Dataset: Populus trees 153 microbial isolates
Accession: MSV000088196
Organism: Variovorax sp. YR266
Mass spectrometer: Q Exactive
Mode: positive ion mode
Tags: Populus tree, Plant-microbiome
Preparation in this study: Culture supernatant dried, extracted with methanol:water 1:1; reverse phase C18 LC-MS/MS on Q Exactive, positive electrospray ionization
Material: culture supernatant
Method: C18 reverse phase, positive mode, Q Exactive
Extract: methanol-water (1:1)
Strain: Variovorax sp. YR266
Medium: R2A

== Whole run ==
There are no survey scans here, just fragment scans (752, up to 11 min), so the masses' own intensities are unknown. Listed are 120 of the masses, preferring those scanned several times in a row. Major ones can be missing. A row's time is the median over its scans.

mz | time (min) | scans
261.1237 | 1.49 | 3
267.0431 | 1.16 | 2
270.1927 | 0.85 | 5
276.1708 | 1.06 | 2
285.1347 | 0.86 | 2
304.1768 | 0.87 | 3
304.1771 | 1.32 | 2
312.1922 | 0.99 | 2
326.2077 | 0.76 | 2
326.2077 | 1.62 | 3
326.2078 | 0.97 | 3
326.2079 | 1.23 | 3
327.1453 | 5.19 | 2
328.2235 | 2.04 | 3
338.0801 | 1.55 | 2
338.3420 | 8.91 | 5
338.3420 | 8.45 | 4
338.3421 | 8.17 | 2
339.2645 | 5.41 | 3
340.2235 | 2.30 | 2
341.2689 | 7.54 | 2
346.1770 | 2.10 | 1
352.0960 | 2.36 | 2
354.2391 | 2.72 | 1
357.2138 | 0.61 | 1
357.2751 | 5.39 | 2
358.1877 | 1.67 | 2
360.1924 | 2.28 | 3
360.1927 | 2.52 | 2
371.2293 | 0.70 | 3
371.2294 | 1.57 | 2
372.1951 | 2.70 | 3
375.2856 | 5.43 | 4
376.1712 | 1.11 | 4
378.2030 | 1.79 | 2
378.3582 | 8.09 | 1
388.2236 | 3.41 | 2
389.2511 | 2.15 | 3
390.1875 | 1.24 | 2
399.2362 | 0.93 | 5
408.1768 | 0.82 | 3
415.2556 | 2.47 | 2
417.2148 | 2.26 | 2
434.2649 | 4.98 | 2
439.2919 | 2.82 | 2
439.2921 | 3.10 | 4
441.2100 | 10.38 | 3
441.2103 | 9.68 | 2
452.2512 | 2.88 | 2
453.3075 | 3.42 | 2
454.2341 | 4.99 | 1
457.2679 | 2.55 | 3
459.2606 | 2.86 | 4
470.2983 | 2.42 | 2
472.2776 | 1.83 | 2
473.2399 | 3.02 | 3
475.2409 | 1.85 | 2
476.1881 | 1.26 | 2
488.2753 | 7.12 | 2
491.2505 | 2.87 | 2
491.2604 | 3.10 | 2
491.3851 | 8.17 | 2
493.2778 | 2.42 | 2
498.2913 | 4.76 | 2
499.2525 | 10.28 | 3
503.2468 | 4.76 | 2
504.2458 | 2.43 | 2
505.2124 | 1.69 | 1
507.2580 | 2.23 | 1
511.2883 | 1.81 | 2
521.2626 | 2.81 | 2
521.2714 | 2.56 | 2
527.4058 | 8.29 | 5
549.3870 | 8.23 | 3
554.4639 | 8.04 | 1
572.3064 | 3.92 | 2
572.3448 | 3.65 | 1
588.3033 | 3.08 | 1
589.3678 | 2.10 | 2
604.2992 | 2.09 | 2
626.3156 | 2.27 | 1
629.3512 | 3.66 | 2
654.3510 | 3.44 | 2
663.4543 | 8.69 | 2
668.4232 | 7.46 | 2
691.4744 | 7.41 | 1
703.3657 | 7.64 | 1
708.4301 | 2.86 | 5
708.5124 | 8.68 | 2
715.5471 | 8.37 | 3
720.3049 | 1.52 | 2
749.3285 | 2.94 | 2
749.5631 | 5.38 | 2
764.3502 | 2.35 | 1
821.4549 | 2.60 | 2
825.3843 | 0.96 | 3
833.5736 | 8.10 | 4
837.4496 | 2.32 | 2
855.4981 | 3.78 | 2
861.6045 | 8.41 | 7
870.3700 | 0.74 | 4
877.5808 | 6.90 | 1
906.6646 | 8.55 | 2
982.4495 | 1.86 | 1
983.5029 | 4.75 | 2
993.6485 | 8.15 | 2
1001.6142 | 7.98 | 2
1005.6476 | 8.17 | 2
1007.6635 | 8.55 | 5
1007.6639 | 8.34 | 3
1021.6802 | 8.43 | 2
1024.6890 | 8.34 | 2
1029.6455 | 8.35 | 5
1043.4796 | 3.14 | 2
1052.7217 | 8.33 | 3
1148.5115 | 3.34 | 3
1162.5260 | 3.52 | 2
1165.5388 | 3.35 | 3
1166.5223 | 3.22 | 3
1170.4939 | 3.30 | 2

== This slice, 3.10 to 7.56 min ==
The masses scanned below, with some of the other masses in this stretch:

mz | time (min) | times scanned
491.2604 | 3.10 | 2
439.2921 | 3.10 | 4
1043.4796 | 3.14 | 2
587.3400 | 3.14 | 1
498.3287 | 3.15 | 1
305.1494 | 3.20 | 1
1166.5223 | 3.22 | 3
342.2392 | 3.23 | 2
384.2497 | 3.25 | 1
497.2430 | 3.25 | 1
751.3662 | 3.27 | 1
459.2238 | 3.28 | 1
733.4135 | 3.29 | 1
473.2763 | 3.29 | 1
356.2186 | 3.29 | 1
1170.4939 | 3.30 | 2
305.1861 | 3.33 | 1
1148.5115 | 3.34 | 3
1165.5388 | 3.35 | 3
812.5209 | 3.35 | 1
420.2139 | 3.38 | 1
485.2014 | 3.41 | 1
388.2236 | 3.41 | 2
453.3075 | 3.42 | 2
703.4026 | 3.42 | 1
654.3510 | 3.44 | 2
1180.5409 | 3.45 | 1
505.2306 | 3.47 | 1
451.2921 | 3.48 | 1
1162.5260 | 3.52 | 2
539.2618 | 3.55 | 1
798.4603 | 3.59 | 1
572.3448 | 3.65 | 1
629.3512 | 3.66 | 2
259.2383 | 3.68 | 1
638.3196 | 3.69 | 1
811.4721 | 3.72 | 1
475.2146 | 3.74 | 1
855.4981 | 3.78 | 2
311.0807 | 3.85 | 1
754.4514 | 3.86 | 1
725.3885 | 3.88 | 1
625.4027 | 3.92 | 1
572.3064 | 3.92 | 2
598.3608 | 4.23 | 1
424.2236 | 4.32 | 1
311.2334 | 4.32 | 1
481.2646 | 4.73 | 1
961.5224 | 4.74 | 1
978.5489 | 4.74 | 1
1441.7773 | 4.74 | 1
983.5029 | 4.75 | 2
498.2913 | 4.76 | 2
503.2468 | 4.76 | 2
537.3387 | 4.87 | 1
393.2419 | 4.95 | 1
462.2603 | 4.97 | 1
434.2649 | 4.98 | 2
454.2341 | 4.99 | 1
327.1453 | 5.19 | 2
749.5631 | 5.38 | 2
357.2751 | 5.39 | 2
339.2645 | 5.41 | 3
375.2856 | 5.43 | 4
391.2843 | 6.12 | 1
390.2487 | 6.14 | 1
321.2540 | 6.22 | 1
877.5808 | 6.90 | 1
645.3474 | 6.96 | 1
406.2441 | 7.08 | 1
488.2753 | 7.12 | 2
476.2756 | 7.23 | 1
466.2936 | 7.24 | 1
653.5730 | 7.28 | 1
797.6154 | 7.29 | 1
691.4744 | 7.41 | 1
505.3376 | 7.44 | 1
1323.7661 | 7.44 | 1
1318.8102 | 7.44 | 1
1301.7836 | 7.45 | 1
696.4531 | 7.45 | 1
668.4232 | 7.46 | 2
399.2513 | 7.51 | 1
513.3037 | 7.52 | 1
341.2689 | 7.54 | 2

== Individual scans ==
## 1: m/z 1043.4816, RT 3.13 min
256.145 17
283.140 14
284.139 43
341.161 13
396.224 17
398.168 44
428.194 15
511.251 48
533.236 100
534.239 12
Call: Likely formula C25H35N3O9 ([2M+H]+, ion C50H71N6O18+). This ion alone may not settle the call. (p = 0.72).
Peak formulas, by exact mass:
256.145 = C15H18N3O+
283.140 = C12H19N4O4+
284.139 = C16H18N3O2+
341.161 = C18H21N4O3+

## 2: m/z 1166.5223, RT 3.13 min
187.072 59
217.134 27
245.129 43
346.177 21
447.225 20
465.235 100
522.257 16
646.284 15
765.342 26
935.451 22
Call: Unknown.

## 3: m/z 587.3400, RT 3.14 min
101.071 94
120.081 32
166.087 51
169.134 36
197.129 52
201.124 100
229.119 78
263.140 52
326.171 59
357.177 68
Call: Likely formula C26H46N6O9 ([M+H]+, ion C26H47N6O9+). (p = 0.96).
Peak formulas, by exact mass:
101.071 = C4H9N2O+
120.081 = C8H10N+
166.087 = C9H12NO2+
169.134 = C9H17N2O+
197.129 = C10H17N2O2+
201.124 = C9H17N2O3+
229.119 = C10H17N2O4+
263.140 = C14H19N2O3+
326.171 = C15H24N3O5+
357.177 = C15H25N4O6+

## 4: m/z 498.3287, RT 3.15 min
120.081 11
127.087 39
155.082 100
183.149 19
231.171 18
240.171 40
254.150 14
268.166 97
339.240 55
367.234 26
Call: Likely formula C24H43N5O6 ([M+H]+, ion C24H44N5O6+). (p = 0.98). Class: Polypeptides.
Peak formulas, by exact mass:
120.081 = C8H10N+
127.087 = C6H11N2O+
155.082 = C7H11N2O2+
183.149 = C10H19N2O+
231.171 = C11H23N2O3+
240.171 = C12H22N3O2+
254.150 = C12H20N3O3+
268.166 = C13H22N3O3+
339.240 = C17H31N4O3+
367.234 = C18H31N4O4+

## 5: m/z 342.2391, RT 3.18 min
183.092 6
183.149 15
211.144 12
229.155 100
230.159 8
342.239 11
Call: diprotin A, CCC(C)C(N)C(=O)N1CCCC1C(=O)NC(C(=O)O)C(C)CC or a close isomer (C17H31N3O4, [M+H]+). (p = 0.97).
Peak formulas, by exact mass:
183.092 = C12H11N2+
183.149 = C10H19N2O+
211.144 = C11H19N2O2+
229.155 = C11H21N2O3+
342.239 = precursor
Ranked candidates for C17H31N3O4 [M+H]+:
diprotin A, CCC(C)C(N)C(=O)N1CCCC1C(=O)NC(C(=O)O)C(C)CC: 0.19
Leu-Pro-Ile, CCC(C)C(NC(=O)C1CCCN1C(=O)C(N)CC(C)C)C(=O)O: 0.07
Ile-Pro-Leu, CCC(C)C(N)C(=O)N1CCCC1C(=O)NC(CC(C)C)C(=O)O: 0.06
Leu-Pro-Leu, CC(C)CC(N)C(=O)N1CCCC1C(=O)NC(CC(C)C)C(=O)O: 0.05
not listed: 0.63

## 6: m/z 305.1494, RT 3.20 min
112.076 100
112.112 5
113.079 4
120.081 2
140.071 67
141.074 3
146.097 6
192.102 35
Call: Likely formula C16H20N2O4 ([M+H]+, ion C16H21N2O4+). (p = 0.99).
Peak formulas, by exact mass:
112.076 = C6H10NO+
112.112 = C7H14N+
140.071 = C7H10NO2+
146.097 = C10H12N+
192.102 = C11H14NO2+
Ranked candidates for C16H20N2O4 [M+H]+:
CC(=O)N1CCCC1C(=O)NC(Cc1ccccc1)C(=O)O: 0.28
CC(=O)NC(Cc1ccccc1)C(=O)N1CCCC1C(=O)O: 0.06
not listed: 0.66

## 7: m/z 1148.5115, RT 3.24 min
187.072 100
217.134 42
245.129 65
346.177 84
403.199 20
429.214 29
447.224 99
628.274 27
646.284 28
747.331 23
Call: Best ion formula, uncertain: C50H74N11O20+. This ion alone may not settle the call. (p = 0.52).
Peak formulas, by exact mass:
187.072 = C7H11N2O4+
217.134 = C13H17N2O+
245.129 = C14H17N2O2+

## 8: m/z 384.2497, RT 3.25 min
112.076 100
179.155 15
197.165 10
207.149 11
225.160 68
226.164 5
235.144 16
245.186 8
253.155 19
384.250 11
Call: Likely formula C19H33N3O5 ([M+H]+, ion C19H34N3O5+). (p = 0.99). Class: Carboxylic acids and derivatives.
Peak formulas, by exact mass:
112.076 = C6H10NO+
179.155 = C11H19N2+
197.165 = C11H21N2O+
207.149 = C12H19N2O+
225.160 = C12H21N2O2+
235.144 = C13H19N2O2+
245.186 = C12H25N2O3+
253.155 = C13H21N2O3+
384.250 = precursor

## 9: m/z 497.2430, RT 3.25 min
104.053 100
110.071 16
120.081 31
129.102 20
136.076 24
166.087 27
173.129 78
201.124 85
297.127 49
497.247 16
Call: Likely formula C23H36N4O6S ([M+H]+, ion C23H37N4O6S+). (p = 0.96).
Peak formulas, by exact mass:
104.053 = C4H10NS+
110.071 = C5H8N3+
120.081 = C8H10N+
129.102 = C6H13N2O+
136.076 = C8H10NO+
166.087 = C9H12NO2+
173.129 = C8H17N2O2+
201.124 = C9H17N2O3+
297.127 = C14H21N2O3S+
497.247 = precursor

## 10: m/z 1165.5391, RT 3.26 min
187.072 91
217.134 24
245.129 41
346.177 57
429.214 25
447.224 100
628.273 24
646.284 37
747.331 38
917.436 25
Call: Not annotated.

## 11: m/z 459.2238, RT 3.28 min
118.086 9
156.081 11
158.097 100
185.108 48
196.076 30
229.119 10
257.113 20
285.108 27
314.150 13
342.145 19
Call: Likely formula C23H30N4O6 ([M+H]+, ion C23H31N4O6+). (p = 1.00).
Peak formulas, by exact mass:
118.086 = C5H12NO2+
156.081 = C11H10N+
158.097 = C11H12N+
185.108 = C12H13N2+
196.076 = C13H10NO+
229.119 = C10H17N2O4+
257.113 = C11H17N2O5+
285.108 = C12H17N2O6+
314.150 = C17H20N3O3+
342.145 = C18H20N3O4+

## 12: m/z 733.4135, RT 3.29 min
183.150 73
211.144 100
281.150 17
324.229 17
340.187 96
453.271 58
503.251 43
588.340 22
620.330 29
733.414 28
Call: Likely formula C36H56N6O10 ([M+H]+, ion C36H57N6O10+). (p = 0.97).
Peak formulas, by exact mass:
183.150 = C10H19N2O+
211.144 = C11H19N2O2+
324.229 = C17H30N3O3+
340.187 = C16H26N3O5+
503.251 = C25H35N4O7+
588.340 = C30H46N5O7+
620.330 = C30H46N5O9+
733.414 = precursor

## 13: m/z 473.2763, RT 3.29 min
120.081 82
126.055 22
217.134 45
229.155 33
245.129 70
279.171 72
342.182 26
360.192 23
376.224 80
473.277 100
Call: Likely formula C25H36N4O5 ([M+H]+, ion C25H37N4O5+). (p = 1.00).
Peak formulas, by exact mass:
120.081 = C8H10N+
126.055 = C6H8NO2+
217.134 = C13H17N2O+
229.155 = C11H21N2O3+
245.129 = C14H17N2O2+
279.171 = C15H23N2O3+
342.182 = C19H24N3O3+
360.192 = C19H26N3O4+
376.224 = C20H30N3O4+ (loss of C5H7NO)
473.277 = precursor
Ranked candidates for C25H36N4O5 [M+H]+:
CCC(C)C(NC(=O)C(Cc1ccccc1)NC(=O)C1CCCN1C(=O)C1CCCN1)C(=O)O (in silico): 0.06
CC(C)CC(NC(=O)C(Cc1ccccc1)NC(=O)C1CCCN1C(=O)C1CCCN1)C(=O)O (in silico): 0.05
not listed: 0.89

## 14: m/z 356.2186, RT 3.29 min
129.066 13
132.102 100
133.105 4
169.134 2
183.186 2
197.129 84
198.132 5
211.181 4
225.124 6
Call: Likely formula C17H29N3O5 ([M+H]+, ion C17H30N3O5+). (p = 0.91).
Peak formulas, by exact mass:
129.066 = C5H9N2O2+
132.102 = C6H14NO2+
197.129 = C10H17N2O2+
225.124 = C11H17N2O3+

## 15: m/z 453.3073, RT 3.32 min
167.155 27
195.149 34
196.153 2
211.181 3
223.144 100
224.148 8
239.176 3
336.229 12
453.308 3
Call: Likely formula C23H40N4O5 ([M+H]+, ion C23H41N4O5+). (p = 0.73).
Peak formulas, by exact mass:
167.155 = C10H19N2+
195.149 = C11H19N2O+
223.144 = C12H19N2O2+
336.229 = C18H30N3O3+
453.308 = precursor

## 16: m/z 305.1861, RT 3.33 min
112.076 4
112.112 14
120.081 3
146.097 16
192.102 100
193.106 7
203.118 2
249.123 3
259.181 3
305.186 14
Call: Likely formula C17H24N2O3 ([M+H]+, ion C17H25N2O3+). (p = 0.77). Class: Carboxylic acids and derivatives.
Peak formulas, by exact mass:
112.076 = C6H10NO+
112.112 = C7H14N+
146.097 = C10H12N+
192.102 = C11H14NO2+
305.186 = precursor

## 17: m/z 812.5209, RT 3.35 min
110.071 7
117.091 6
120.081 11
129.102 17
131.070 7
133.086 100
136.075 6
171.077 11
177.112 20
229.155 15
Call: By mass alone: 171.077 C7H11N2O3+, 133.086 C6H13O3+, 131.070 C6H11O3+, 129.102 C6H13N2O+, 120.081 C8H10N+, 117.091 C6H13O2+, 110.071 C5H8N3+.

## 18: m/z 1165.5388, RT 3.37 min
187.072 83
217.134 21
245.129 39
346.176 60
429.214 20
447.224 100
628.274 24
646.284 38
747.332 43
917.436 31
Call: Not annotated.

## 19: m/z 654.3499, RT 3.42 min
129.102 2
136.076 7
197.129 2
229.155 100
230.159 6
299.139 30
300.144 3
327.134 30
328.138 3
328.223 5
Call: Ion formula C34H48N5O8+; adduct and structure open. (p = 0.98). Class: Carboxylic acids and derivatives.
Peak formulas, by exact mass:
136.076 = C8H10NO+
229.155 = C11H21N2O3+
299.139 = C17H19N2O3+
327.134 = C18H19N2O4+
328.223 = C16H30N3O4+

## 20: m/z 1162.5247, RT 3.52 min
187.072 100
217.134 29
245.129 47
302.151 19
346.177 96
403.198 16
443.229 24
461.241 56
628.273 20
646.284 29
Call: Not annotated.

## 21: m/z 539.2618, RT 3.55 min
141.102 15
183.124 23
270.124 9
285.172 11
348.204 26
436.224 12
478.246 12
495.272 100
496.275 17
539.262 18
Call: Likely formula C27H34N6O6 ([M+H]+, ion C27H35N6O6+). (p = 0.95).
Peak formulas, by exact mass:
141.102 = C7H13N2O+
183.124 = C8H15N4O+
270.124 = C15H16N3O2+
285.172 = C16H21N4O+
348.204 = C17H26N5O3+
436.224 = C25H30N3O4+
478.246 = C26H32N5O4+ (loss of CH3NO2)
495.272 = C26H35N6O4+ (loss of CO2)
539.262 = precursor

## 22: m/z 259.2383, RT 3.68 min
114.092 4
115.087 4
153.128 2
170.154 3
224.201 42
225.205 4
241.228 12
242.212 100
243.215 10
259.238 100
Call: Likely formula C14H30N2O2 ([M+H]+, ion C14H31N2O2+). (p = 1.00).
Peak formulas, by exact mass:
114.092 = C6H12NO+
224.201 = C14H26NO+ (loss of H2O + NH3)
241.228 = C14H29N2O+ (loss of H2O)
242.212 = C14H28NO2+ (loss of NH3)
259.238 = precursor
Ranked candidates for C14H30N2O2 [M+H]+:
3-hydroxydecanoyl putrescine, CCCCCCCC(O)CC(=O)NCCCCN (in silico): 0.12
not listed: 0.88

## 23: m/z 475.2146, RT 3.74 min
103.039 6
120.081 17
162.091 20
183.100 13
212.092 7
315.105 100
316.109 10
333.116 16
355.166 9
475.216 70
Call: By mass alone: 120.081 C8H10N+, 103.039 C4H7O3+.

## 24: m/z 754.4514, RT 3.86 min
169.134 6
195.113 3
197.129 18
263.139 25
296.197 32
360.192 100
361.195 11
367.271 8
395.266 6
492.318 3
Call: Likely formula C39H59N7O8 ([M+H]+, ion C39H60N7O8+). (p = 0.88).
Peak formulas, by exact mass:
169.134 = C9H17N2O+
197.129 = C10H17N2O2+
263.139 = C14H19N2O3+
296.197 = C15H26N3O3+
367.271 = C19H35N4O3+
Ranked candidates for C39H59N7O8 [M+H]+:
CC(C)C(N)C(=O)N1CCCC1C(=O)NC(C(=O)NC(C(=O)N1CCCC1C(=O)N1CCCC1C(=O)NC(Cc1ccccc1)C(=O)O)C(C)C)C(C)C (in silico): 0.12
not listed: 0.88

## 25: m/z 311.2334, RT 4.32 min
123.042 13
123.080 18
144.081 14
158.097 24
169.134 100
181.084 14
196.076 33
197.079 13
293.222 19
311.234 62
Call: Best ion formula, uncertain: C17H31N2O3+. (p = 0.81).
Peak formulas, by exact mass:
123.080 = C8H11O+
144.081 = C10H10N+
158.097 = C11H12N+
169.134 = C9H17N2O+
293.222 = C17H29N2O2+ (loss of H2O)
311.234 = precursor

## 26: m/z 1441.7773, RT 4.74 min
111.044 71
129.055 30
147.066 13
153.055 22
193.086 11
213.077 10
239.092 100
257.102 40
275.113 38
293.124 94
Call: By mass alone: 153.055 C8H9O3+, 147.066 C6H11O4+, 129.055 C6H9O3+, 111.044 C6H7O2+.

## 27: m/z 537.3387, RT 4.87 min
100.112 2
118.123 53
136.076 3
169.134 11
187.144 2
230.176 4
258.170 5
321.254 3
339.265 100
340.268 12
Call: By mass alone: 169.134 C9H17N2O+, 118.123 C6H16NO+.

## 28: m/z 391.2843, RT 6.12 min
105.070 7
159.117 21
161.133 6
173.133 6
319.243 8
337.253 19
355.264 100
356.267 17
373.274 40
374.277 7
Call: [M+H-H2O]+ of C24H40O5; probably cholic acid, CC(CCC(=O)O)C1CCC2C3C(O)CC4CC(O)CCC4(C)C3CC(O)C12C or a near isomer. (p = 0.75).
Peak formulas, by exact mass:
105.070 = C8H9+
159.117 = C12H15+
161.133 = C12H17+
173.133 = C13H17+
319.243 = C24H31+
337.253 = C24H33O+ (loss of 3 H2O)
355.264 = C24H35O2+ (loss of 2 H2O)
373.274 = C24H37O3+ (loss of H2O)
Ranked candidates:
cholic acid, CC(CCC(=O)O)C1CCC2C3C(O)CC4CC(O)CCC4(C)C3CC(O)C12C as [M+H-H2O]+: 0.36
CC(CCC(=O)O)C1CCC2C3CCC4CC(O)CCC4(C)C34OC4CC12C as [M+H]+: 0.04
3beta-Hydroxy-11-oxo-5beta-cholan-24-oic Acid, CC(CCC(=O)O)C1CCC2C3CCC4CC(O)CCC4(C)C3C(=O)CC12C as [M+H]+: 0.04
CC(CCC(=O)O)C1CCC2C3C(O)CC4CC(O)CCC4(C)C3C(O)CC12C as [M+H-H2O]+: 0.04
3alpha,12alpha,15alpha-Trihydroxy-5beta-cholan-24-oic Acid, CC(CCC(=O)O)C1CC(O)C2C3CCC4CC(O)CCC4(C)C3CC(O)C12C as [M+H-H2O]+: 0.04
not listed: 0.48

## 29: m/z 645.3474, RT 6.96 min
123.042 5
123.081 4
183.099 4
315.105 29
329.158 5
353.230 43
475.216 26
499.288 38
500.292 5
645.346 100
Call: Likely formula C30H54O13 ([M+Na]+, ion C30H54NaO13+). (p = 0.79).
Peak formulas, by exact mass:
123.042 = C5H8NaO2+
123.081 = C8H11O+
183.099 = C8H16NaO3+
315.105 = C12H20NaO8+
329.158 = C14H26NaO7+
353.230 = C18H34NaO5+
475.216 = C20H36NaO11+
499.288 = C24H44NaO9+
645.346 = precursor
Ranked candidates for C30H54O13 [M+Na]+:
CCCCCCCC(CC(=O)O)OC(=O)CC(CCCCC)OC1OC(C)C(O)C(O)C1OC1OC(C)C(O)C(O)C1O: 0.39
CCCCCCCC(CC(=O)OC(CCCCC)CC(=O)O)OC1OC(C)C(O)C(O)C1OC1OC(C)C(O)C(O)C1O: 0.05
not listed: 0.56

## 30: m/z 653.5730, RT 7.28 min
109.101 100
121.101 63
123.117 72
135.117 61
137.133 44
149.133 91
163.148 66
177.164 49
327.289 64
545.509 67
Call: Possibly a dimer of the ion at 327.289. Ranked ion formulas (unconfirmed): C40H77O6+, score 0.63; C41H73N4O2+, score 0.11. Top candidate: [M+H]+ of C40H76O6. If C40H77O6+: assigned product ions: 327.289 C20H39O3+, 177.164 C13H21+, 163.148 C12H19+, 149.133 C11H17+, 137.133 C10H17+, 135.117 C10H15+, 123.117 C9H15+, 121.101 C9H13+, 109.101 C8H13+.

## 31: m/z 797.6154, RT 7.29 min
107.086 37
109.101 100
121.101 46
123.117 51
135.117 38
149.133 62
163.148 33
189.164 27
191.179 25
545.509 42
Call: By mass alone: 163.148 C12H19+, 149.133 C11H17+, 135.117 C10H15+, 123.117 C9H15+, 121.101 C9H13+, 109.101 C8H13+, 107.086 C8H11+.

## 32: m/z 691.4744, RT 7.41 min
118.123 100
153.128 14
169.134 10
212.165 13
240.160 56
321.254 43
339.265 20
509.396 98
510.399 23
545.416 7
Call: By mass alone: 169.134 C9H17N2O+, 153.128 C10H17O+, 118.123 C6H16NO+.

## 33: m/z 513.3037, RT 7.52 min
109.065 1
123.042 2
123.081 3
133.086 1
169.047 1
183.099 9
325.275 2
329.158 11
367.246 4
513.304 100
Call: Best ion formula, uncertain: C25H46NaO9+. (p = 0.51).
Peak formulas, by exact mass:
109.065 = C7H9O+
123.042 = C5H8NaO2+
123.081 = C8H11O+
133.086 = C6H13O3+
169.047 = C6H10NaO4+
183.099 = C8H16NaO3+
325.275 = C20H37O3+
329.158 = C14H26NaO7+
367.246 = C19H36NaO5+
513.304 = precursor

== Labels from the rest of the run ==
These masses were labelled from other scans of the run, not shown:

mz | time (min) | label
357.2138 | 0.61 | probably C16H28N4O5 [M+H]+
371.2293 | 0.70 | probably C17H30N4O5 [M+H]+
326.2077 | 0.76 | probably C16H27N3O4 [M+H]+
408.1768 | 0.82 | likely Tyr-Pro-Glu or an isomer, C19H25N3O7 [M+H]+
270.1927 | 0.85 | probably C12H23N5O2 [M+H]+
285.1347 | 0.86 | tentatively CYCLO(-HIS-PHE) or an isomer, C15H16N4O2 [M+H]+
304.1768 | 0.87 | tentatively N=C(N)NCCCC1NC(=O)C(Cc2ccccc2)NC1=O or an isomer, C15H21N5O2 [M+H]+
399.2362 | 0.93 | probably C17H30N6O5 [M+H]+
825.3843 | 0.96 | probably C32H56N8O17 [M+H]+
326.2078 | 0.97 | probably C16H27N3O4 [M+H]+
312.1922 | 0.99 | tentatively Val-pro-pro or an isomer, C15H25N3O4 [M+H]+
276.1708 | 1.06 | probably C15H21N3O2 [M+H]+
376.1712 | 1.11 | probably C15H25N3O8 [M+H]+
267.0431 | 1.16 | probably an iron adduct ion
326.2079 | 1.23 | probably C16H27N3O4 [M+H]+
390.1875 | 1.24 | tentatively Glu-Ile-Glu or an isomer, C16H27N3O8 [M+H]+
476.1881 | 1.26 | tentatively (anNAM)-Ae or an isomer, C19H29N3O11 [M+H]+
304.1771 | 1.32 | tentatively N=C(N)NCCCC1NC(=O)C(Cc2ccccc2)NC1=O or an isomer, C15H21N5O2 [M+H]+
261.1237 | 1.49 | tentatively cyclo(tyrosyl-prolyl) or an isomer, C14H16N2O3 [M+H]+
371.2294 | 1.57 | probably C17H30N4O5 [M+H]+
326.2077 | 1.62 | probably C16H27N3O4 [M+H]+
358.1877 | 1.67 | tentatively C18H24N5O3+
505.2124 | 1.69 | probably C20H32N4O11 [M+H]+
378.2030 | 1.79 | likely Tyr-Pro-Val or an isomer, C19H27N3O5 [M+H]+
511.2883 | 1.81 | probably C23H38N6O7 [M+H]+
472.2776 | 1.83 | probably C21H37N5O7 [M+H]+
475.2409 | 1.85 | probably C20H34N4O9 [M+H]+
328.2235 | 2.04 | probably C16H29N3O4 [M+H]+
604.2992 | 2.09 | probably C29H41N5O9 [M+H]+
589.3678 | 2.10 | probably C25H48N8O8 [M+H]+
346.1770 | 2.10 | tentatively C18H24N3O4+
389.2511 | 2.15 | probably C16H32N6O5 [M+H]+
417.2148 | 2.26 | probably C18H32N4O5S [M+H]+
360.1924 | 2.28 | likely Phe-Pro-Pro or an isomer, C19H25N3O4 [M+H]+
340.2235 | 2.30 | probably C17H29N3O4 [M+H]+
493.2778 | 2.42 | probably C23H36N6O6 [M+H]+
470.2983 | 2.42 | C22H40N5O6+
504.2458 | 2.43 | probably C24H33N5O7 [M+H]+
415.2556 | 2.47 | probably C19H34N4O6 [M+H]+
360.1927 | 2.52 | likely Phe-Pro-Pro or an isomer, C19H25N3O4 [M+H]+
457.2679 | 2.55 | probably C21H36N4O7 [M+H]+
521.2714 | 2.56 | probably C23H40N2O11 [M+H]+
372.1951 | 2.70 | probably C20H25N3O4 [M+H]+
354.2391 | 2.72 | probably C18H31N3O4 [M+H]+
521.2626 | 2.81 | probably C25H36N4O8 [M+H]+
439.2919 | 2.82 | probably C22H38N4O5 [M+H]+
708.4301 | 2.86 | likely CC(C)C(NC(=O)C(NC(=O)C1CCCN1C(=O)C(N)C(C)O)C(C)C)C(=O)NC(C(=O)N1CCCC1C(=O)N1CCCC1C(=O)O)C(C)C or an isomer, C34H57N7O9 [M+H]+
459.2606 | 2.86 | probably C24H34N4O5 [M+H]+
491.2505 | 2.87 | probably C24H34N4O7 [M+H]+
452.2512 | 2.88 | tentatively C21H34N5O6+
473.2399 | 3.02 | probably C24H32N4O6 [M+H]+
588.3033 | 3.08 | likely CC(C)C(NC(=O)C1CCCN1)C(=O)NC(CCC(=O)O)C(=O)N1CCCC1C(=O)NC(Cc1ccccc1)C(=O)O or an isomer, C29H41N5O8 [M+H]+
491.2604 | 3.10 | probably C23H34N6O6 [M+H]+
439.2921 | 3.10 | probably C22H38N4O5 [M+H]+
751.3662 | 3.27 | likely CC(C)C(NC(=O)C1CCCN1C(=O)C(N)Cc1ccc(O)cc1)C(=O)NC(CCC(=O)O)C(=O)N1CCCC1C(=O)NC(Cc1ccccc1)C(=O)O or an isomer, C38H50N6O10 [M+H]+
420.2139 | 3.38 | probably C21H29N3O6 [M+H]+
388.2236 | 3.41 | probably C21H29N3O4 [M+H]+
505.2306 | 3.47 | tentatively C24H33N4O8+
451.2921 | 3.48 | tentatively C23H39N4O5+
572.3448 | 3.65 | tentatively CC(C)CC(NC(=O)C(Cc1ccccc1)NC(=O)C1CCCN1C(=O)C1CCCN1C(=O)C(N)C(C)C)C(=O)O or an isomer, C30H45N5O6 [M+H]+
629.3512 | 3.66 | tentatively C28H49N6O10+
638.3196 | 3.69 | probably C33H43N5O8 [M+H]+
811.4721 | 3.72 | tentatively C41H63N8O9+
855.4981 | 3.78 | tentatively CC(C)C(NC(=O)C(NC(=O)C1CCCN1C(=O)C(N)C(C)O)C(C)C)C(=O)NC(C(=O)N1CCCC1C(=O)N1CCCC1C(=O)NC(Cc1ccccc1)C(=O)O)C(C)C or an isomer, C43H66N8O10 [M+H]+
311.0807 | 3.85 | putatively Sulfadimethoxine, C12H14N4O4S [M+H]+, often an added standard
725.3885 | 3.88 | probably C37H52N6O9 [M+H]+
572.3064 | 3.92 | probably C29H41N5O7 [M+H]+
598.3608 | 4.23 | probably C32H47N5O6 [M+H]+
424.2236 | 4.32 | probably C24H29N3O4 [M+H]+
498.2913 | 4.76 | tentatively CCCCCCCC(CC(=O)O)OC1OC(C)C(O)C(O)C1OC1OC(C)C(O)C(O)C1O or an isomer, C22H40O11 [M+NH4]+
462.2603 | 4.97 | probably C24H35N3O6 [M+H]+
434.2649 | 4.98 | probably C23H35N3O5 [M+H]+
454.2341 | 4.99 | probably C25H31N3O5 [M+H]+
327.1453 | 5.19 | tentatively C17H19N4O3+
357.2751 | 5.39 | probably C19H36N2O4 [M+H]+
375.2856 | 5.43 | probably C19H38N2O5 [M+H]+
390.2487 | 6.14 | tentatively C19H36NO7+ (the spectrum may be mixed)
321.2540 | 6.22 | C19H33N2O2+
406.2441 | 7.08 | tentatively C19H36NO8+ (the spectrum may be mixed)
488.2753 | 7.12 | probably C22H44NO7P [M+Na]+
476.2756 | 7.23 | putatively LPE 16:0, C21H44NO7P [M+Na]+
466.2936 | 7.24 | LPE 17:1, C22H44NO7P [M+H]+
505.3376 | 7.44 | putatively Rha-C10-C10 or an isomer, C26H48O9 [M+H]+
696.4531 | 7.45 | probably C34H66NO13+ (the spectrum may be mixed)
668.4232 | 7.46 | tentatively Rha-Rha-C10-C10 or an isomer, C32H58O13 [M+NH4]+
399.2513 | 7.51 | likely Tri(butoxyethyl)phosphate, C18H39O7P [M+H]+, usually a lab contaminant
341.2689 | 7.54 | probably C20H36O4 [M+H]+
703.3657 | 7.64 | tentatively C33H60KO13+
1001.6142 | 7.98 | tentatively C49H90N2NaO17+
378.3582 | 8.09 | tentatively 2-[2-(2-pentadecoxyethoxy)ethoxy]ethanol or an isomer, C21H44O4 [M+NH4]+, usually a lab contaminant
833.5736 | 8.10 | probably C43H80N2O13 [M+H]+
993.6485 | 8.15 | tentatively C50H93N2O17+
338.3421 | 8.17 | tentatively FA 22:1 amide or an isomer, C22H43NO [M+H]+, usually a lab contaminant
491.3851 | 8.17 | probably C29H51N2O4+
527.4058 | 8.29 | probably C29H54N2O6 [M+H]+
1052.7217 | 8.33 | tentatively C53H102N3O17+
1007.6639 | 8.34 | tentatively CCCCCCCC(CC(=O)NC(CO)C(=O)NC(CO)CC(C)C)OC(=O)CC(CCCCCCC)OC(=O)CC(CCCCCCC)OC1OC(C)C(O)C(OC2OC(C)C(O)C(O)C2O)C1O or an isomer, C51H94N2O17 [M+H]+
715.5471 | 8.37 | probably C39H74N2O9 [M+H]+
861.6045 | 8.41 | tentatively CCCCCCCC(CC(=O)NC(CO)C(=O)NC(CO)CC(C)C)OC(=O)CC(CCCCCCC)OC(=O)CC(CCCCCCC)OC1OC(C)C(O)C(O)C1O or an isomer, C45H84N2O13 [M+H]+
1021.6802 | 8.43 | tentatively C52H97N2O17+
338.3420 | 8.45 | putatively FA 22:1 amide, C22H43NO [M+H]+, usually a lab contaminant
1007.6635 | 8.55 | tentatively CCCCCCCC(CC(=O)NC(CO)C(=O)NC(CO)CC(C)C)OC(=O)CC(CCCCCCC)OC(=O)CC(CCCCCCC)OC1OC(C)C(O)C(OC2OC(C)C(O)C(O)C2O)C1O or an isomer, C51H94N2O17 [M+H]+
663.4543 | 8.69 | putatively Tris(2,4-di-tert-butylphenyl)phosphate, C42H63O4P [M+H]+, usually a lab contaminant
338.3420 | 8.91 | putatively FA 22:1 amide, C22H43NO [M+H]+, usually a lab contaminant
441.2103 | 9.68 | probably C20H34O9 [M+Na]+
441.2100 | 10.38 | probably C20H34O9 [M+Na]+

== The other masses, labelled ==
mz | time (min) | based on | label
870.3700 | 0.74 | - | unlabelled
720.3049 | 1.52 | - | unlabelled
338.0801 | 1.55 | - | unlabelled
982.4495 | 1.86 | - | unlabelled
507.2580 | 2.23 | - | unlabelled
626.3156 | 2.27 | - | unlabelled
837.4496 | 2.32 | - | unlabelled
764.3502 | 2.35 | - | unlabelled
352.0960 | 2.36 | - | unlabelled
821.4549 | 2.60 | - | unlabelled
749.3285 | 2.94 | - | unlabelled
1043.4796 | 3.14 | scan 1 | probably C25H35N3O9 [2M+H]+
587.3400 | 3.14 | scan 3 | probably C26H46N6O9 [M+H]+
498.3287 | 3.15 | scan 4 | probably C24H43N5O6 [M+H]+
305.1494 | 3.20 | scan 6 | probably C16H20N2O4 [M+H]+
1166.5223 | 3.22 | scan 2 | unlabelled
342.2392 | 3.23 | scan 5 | diprotin A or an isomer, C17H31N3O4 [M+H]+
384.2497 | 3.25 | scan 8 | probably C19H33N3O5 [M+H]+
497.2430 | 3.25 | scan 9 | probably C23H36N4O6S [M+H]+
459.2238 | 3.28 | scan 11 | probably C23H30N4O6 [M+H]+
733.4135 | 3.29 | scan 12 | probably C36H56N6O10 [M+H]+
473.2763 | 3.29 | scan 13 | probably C25H36N4O5 [M+H]+
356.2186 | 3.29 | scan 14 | probably C17H29N3O5 [M+H]+
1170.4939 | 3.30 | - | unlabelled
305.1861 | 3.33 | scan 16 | probably C17H24N2O3 [M+H]+
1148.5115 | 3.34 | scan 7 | tentatively C50H74N11O20+
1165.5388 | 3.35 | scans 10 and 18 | unlabelled
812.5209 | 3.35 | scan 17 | unlabelled
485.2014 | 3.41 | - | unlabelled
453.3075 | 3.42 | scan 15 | probably C23H40N4O5 [M+H]+
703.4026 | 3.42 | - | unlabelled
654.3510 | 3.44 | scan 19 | C34H48N5O8+
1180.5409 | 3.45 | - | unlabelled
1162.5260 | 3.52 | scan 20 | unlabelled
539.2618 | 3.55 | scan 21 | probably C27H34N6O6 [M+H]+
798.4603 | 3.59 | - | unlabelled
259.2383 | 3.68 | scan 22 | probably C14H30N2O2 [M+H]+
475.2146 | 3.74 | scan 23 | unlabelled
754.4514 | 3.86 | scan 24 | probably C39H59N7O8 [M+H]+
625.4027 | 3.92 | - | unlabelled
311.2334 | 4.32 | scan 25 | tentatively C17H31N2O3+
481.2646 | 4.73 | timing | probably [M+H]+ of the molecule that gives 498.2913 (C22H40O11)
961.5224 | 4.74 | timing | probably [2M+H]+ of the molecule that gives 498.2913 (C22H40O11)
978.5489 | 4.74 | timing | probably [2M+NH4]+ of the molecule that gives 498.2913 (C22H40O11)
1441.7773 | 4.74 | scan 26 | unlabelled
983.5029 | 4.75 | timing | probably [2M+Na]+ of the molecule that gives 498.2913 (C22H40O11)
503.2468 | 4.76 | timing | probably [M+Na]+ of the molecule that gives 498.2913 (C22H40O11)
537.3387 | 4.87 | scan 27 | unlabelled
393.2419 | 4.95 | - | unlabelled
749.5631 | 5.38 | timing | probably [2M+H]+ of the molecule that gives 375.2856 (C19H38N2O5)
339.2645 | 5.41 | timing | probably [M+H-2H2O]+ of the molecule that gives 375.2856 (C19H38N2O5)
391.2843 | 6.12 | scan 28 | likely cholic acid or an isomer, C24H40O5 [M+H-H2O]+
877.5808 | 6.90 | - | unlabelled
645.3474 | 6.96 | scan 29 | probably C30H54O13 [M+Na]+
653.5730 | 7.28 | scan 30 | unlabelled
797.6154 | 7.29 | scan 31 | unlabelled
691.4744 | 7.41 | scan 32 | unlabelled
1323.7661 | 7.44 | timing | probably [2M+Na]+ of the molecule that gives 668.4232 (tentatively Rha-Rha-C10-C10 or an isomer)
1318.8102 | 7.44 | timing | probably [2M+NH4]+ of the molecule that gives 668.4232 (tentatively Rha-Rha-C10-C10 or an isomer)
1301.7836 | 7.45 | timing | probably [2M+H]+ of the molecule that gives 668.4232 (tentatively Rha-Rha-C10-C10 or an isomer)
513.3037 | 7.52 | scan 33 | tentatively C25H46NaO9+
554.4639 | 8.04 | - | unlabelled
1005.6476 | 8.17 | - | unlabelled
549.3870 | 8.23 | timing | probably [M+Na]+ of the molecule that gives 527.4058 (C29H54N2O6)
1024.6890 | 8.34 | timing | probably [M+NH4]+ of the molecule that gives 1007.6639 (C51H94N2O17)
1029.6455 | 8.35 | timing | probably [M+Na]+ of the molecule that gives 1007.6639 (C51H94N2O17)
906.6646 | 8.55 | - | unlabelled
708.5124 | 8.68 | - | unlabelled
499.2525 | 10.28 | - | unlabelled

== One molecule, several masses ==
- At 4.76 min, 6 masses probably come from one molecule, tentatively CCCCCCCC(CC(=O)O)OC1OC(C)C(O)C(O)C1OC1OC(C)C(O)C(O)C1O or an isomer (C22H40O11): 498.2913 [M+NH4]+, 481.2646 [M+H]+, 503.2468 [M+Na]+, 961.5224 [2M+H]+, 983.5029 [2M+Na]+ and 978.5489 [2M+NH4]+.
- At 5.43 min, 3 masses probably come from one molecule, C19H38N2O5: 375.2856 [M+H]+, 339.2645 [M+H-2H2O]+ and 749.5631 [2M+H]+.
- At 7.46 min, 4 masses probably come from one molecule, tentatively Rha-Rha-C10-C10 or an isomer (C32H58O13): 668.4232 [M+NH4]+, 1301.7836 [2M+H]+, 1323.7661 [2M+Na]+ and 1318.8102 [2M+NH4]+.
- At 8.29 min, 2 masses probably come from one molecule, C29H54N2O6: 527.4058 [M+H]+ and 549.3870 [M+Na]+.
- At 8.34 min, 3 masses probably come from one molecule, tentatively CCCCCCCC(CC(=O)NC(CO)C(=O)NC(CO)CC(C)C)OC(=O)CC(CCCCCCC)OC(=O)CC(CCCCCCC)OC1OC(C)C(O)C(OC2OC(C)C(O)C(O)C2O)C1O or an isomer (C51H94N2O17): 1007.6639 [M+H]+, 1029.6455 [M+Na]+ and 1024.6890 [M+NH4]+.